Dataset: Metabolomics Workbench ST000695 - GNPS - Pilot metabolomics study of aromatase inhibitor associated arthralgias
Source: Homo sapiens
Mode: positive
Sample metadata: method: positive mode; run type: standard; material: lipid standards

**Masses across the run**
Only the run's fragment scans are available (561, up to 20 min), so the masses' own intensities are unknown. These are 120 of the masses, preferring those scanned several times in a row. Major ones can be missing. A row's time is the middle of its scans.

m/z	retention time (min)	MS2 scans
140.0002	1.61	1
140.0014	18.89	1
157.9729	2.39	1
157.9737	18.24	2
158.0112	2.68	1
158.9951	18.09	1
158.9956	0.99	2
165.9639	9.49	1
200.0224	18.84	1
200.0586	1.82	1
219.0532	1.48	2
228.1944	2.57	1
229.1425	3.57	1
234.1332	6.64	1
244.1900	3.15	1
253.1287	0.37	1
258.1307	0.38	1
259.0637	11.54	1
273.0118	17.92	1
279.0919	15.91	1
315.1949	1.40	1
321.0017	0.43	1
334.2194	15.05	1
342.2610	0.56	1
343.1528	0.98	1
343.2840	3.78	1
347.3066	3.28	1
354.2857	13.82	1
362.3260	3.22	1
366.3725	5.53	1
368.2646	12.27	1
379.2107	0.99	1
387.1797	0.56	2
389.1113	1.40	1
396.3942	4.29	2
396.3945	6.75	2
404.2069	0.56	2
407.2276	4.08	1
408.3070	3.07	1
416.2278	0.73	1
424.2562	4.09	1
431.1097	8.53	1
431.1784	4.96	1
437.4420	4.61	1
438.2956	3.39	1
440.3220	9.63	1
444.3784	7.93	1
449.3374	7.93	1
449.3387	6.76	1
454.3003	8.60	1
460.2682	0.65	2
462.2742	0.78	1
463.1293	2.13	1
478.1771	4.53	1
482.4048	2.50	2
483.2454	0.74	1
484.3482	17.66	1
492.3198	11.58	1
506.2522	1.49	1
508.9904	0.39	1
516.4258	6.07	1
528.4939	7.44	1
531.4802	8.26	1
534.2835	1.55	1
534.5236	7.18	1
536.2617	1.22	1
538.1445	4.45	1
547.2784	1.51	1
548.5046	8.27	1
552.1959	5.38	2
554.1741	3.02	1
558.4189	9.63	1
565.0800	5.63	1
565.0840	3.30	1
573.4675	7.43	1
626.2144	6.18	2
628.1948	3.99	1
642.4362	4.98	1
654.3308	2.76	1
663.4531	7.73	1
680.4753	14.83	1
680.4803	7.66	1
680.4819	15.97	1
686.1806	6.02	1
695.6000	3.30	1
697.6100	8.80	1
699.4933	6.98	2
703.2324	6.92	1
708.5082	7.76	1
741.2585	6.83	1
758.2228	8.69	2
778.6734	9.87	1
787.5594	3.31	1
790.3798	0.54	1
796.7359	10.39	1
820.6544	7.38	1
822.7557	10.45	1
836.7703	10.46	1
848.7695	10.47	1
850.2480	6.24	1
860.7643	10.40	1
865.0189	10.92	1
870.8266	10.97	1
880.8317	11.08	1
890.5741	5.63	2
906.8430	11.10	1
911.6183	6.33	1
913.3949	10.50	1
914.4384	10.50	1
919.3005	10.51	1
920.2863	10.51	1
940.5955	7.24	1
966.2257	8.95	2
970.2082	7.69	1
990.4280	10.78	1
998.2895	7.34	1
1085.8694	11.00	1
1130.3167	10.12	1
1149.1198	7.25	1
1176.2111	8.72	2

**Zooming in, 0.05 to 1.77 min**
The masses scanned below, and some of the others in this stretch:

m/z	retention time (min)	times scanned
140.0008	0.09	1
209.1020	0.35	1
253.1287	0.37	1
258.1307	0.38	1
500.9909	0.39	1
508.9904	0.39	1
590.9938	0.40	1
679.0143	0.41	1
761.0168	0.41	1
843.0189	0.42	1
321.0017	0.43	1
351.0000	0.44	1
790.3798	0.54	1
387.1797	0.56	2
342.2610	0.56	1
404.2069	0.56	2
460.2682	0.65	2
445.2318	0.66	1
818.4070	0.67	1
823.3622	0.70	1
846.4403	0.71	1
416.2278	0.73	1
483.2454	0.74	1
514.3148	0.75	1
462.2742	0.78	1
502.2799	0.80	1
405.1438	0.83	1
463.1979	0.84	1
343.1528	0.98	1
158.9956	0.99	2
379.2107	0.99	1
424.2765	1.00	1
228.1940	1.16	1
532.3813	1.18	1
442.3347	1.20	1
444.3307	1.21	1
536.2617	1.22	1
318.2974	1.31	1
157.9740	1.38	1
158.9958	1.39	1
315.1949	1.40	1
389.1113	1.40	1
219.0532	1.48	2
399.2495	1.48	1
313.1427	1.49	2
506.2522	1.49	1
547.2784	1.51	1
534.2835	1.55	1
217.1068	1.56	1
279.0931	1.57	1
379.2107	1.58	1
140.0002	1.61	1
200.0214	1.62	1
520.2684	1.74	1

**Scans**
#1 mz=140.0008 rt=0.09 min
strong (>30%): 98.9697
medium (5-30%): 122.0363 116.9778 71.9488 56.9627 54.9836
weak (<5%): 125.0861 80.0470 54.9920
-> Reads as inorganic or metal-containing ion.

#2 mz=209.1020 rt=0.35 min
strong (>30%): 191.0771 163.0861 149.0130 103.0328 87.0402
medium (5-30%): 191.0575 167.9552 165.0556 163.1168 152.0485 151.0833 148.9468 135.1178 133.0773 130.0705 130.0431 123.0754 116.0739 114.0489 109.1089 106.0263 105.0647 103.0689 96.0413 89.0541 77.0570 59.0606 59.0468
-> Low-mass fragments fit 135.1178 C10H15+, 105.0647 C3H9N2O2+, 59.0606 C2H7N2+.

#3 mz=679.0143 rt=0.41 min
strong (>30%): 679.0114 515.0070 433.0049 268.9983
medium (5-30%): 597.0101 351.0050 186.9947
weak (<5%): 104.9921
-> Reads as salt cluster ion (C16H24O16Na9+).

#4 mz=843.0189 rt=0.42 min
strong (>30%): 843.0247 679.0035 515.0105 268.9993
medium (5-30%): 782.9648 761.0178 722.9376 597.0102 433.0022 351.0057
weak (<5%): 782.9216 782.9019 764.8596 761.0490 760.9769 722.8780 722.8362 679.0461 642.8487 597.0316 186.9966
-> Reads as salt cluster ion (C20H30O20Na11+).

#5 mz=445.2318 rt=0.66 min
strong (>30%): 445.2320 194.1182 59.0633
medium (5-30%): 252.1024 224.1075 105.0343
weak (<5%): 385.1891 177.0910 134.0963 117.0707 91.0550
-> Composition C24H33N2O6+; not identified further. Another ion of the same compound would help confirm this.
Peak formulas, by exact mass:
- 105.0343 C7H5O+
- 117.0707 C9H9+
- 134.0963 C9H12N+
- 177.0910 C11H13O2+
- 194.1182 C11H16NO2+
- 224.1075 C15H14NO+
- 252.1024 C16H14NO2+
- 445.2320 C24H33N2O6+ precursor

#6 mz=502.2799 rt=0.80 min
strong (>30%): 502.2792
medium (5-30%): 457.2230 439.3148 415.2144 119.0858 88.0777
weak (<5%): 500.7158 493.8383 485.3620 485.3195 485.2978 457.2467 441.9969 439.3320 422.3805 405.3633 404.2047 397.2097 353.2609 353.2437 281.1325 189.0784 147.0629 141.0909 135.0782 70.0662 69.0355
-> Neutral losses: C2H7N to 457.2230. Low-mass fragments fit 119.0858 C9H11+.

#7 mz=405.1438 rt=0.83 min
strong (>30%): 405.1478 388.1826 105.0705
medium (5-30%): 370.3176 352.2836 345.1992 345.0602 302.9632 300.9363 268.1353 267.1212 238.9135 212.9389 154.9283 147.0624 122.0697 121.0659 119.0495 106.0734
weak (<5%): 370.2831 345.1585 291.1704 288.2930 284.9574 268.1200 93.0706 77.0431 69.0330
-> Low-mass fragments fit 121.0659 C8H9O+, 105.0705 C8H9+.

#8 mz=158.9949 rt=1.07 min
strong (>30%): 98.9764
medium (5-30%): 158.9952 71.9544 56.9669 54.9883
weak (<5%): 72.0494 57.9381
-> Reads as inorganic or metal-containing ion.

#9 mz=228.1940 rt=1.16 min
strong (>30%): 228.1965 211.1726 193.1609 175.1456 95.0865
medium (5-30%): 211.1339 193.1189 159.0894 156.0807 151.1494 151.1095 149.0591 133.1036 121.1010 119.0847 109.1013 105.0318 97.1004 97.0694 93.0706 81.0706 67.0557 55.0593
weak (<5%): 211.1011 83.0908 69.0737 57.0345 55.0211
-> Composition C13H26NO2+; not identified further.

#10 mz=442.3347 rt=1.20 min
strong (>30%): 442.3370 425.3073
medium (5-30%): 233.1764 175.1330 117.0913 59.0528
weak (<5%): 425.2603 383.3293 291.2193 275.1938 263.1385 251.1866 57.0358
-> [M+NH4]+ of C21H44O8; probably PPG (7), CC(O)COC(C)COC(C)COC(C)COC(C)COC(C)COC(C)CO or a near isomer. Likely class: Organooxygen compounds.
Ranked candidates for C21H44O8 [M+NH4]+:
- PPG (7), CC(O)COC(C)COC(C)COC(C)COC(C)COC(C)COC(C)CO 0.21
- CC(O)COCC(C)OCC(C)OCC(C)OCC(C)OCC(C)OCC(C)O 0.07
- OCCCOCCCOCCCOCCCOCCCOCCCOCCCO 0.06
- not listed 0.66
Peak formulas, by exact mass:
- 117.0913 C6H13O2+
- 175.1330 C9H19O3+
- 233.1764 C12H25O4+
- 425.3073 C21H45O8+ loss of NH3
- 442.3370 C21H48NO8+ precursor

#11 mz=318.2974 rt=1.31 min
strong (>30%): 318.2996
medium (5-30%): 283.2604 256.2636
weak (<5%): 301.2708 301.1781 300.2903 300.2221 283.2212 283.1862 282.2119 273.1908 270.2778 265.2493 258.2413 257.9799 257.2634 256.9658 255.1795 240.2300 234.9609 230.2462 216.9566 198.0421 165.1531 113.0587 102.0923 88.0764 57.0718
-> Best ion formula, uncertain: C18H40NO3+.
Peak formulas, by exact mass:
- 88.0764 C4H10NO+
- 102.0923 C5H12NO+
- 113.0587 C6H9O2+
- 230.2462 C14H32NO+ loss of C4H8O2
- 240.2300 C15H30NO+
- 256.2636 C16H34NO+ loss of C2H6O2
- 258.2413 C15H32NO2+ loss of C3H8O
- 270.2778 C17H36NO+ loss of CH4O2
- 300.2903 C18H38NO2+ loss of H2O
- 318.2996 C18H40NO3+ precursor

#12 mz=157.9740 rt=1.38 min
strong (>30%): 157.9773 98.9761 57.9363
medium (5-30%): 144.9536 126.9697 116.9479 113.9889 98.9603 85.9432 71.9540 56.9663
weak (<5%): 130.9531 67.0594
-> Reads as inorganic or metal-containing ion.

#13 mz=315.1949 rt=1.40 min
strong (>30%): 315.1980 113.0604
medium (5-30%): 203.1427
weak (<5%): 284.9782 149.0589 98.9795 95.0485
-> Best ion formula, uncertain: C20H27O3+.
Peak formulas, by exact mass:
- 95.0485 C6H7O+
- 113.0604 C6H9O2+
- 149.0589 C9H9O2+
- 203.1427 C14H19O+
- 315.1980 C20H27O3+ precursor

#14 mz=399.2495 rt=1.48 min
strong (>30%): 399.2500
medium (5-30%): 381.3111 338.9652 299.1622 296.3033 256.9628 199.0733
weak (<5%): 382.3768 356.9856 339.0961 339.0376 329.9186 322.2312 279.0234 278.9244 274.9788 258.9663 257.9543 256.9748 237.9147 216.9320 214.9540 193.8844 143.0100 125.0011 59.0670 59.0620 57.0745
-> Composition C18H40O7P+; not identified further.

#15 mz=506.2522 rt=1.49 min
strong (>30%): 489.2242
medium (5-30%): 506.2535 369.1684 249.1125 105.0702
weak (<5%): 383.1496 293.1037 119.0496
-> Best ion formula, uncertain: C30H36NO6+.
Peak formulas, by exact mass:
- 105.0702 C8H9+
- 119.0496 C8H7O+
- 249.1125 C14H17O4+
- 369.1684 C22H25O5+
- 489.2242 C30H33O6+ loss of NH3
- 506.2535 C30H36NO6+ precursor

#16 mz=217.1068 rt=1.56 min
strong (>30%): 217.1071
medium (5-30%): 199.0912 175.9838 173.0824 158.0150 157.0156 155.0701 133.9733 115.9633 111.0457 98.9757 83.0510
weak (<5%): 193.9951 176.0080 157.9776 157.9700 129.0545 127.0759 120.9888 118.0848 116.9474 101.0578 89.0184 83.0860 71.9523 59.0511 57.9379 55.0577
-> Best ion formula, uncertain: C10H17O5+. Another ion of the same compound would help confirm this.

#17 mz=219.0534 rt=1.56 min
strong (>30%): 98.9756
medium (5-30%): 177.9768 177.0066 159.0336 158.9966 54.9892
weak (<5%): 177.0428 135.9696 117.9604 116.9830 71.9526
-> Reads as metal adduct ion.

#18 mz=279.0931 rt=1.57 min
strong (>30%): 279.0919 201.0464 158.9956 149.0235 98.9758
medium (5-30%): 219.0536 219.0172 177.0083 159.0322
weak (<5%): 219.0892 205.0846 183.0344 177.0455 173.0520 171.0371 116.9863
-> Composition C18H16OP+; not identified further. Much of the strong signal is not assigned to this ion.

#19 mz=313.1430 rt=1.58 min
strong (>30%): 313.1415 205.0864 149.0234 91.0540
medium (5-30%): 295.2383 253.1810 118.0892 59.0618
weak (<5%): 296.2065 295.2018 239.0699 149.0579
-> [M+H]+ of C19H20O4; probably Benzyl butyl phthalate, CCCCOC(=O)c1ccccc1C(=O)OCc1ccccc1 or a near isomer.
Ranked candidates for C19H20O4 [M+H]+:
- Benzyl butyl phthalate, CCCCOC(=O)c1ccccc1C(=O)OCc1ccccc1 0.47
- not listed 0.53
Peak formulas, by exact mass:
- 91.0540 C7H7+
- 149.0234 C8H5O3+
- 205.0864 C12H13O3+
- 313.1415 C19H21O4+ precursor

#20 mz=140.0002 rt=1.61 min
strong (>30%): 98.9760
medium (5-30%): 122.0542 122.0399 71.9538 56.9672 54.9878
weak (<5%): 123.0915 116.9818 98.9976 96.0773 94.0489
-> Reads as inorganic or metal-containing ion.

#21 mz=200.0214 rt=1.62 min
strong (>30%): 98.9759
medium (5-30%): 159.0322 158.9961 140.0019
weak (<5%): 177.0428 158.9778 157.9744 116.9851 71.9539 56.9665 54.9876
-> Reads as calcium adduct ion (CaC6H10NO4+).

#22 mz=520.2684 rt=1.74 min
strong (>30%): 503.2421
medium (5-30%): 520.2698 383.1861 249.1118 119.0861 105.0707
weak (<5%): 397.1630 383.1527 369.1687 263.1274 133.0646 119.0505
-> Best ion formula, uncertain: C31H38NO6+.
Peak formulas, by exact mass:
- 105.0707 C8H9+
- 119.0861 C9H11+
- 249.1118 C14H17O4+
- 369.1687 C22H25O5+
- 383.1861 C23H27O5+
- 503.2421 C31H35O6+ loss of NH3
- 520.2698 C31H38NO6+ precursor

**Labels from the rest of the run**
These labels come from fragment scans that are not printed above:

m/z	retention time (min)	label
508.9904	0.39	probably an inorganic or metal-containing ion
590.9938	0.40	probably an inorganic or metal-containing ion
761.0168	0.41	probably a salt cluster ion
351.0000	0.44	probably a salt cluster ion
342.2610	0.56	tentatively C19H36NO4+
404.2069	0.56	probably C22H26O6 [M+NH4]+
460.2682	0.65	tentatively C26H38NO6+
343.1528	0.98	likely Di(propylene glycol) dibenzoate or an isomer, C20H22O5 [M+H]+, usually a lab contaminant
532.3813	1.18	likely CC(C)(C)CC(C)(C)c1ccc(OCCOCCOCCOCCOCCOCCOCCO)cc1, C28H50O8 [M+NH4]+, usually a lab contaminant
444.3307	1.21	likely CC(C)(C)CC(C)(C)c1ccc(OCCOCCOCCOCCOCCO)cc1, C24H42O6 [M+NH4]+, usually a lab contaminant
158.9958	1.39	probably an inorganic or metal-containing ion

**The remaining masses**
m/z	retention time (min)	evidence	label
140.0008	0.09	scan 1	probably an inorganic or metal-containing ion
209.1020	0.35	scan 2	unassigned
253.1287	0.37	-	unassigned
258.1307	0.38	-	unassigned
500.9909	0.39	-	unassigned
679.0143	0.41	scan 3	probably a salt cluster ion
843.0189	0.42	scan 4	probably a salt cluster ion
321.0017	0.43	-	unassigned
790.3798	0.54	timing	probably [2M+NH4]+ of the molecule that gives 404.2069 (C22H26O6)
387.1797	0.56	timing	probably [M+H]+ of the molecule that gives 404.2069 (C22H26O6)
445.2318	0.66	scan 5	probably C24H33N2O6+
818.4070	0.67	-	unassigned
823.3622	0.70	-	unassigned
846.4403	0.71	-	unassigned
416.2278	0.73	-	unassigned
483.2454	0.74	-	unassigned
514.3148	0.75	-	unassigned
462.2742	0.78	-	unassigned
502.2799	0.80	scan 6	unassigned
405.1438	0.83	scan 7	unassigned
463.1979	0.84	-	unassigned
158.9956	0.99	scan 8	probably an inorganic or metal-containing ion
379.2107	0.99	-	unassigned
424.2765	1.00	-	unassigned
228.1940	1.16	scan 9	probably C13H26NO2+
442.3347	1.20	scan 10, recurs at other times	likely PPG (7) or an isomer, C21H44O8 [M+NH4]+, usually a lab contaminant (perhaps background, or a peak's tail)
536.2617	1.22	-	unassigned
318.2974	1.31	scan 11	tentatively C18H40NO3+
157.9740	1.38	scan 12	probably an inorganic or metal-containing ion
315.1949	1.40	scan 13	tentatively C20H27O3+
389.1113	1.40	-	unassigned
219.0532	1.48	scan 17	probably a metal adduct ion
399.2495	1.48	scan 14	probably C18H40O7P+
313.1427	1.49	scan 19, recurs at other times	likely Benzyl butyl phthalate or an isomer, C19H20O4 [M+H]+, usually a lab contaminant (perhaps background, or a peak's tail)
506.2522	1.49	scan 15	tentatively C30H36NO6+
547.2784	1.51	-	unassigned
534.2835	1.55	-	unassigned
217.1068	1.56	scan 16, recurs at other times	tentatively C10H17O5+ (perhaps background, or a peak's tail)
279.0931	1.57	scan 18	probably C18H16OP+ (the spectrum may be mixed)
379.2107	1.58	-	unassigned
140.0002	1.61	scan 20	probably an inorganic or metal-containing ion
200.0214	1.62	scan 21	probably a calcium adduct ion
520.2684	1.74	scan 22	tentatively C31H38NO6+

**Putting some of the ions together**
- At 0.56 min, 3 masses probably come from one molecule, C22H26O6: 404.2069 [M+NH4]+, 387.1797 [M+H]+ and 790.3798 [2M+NH4]+.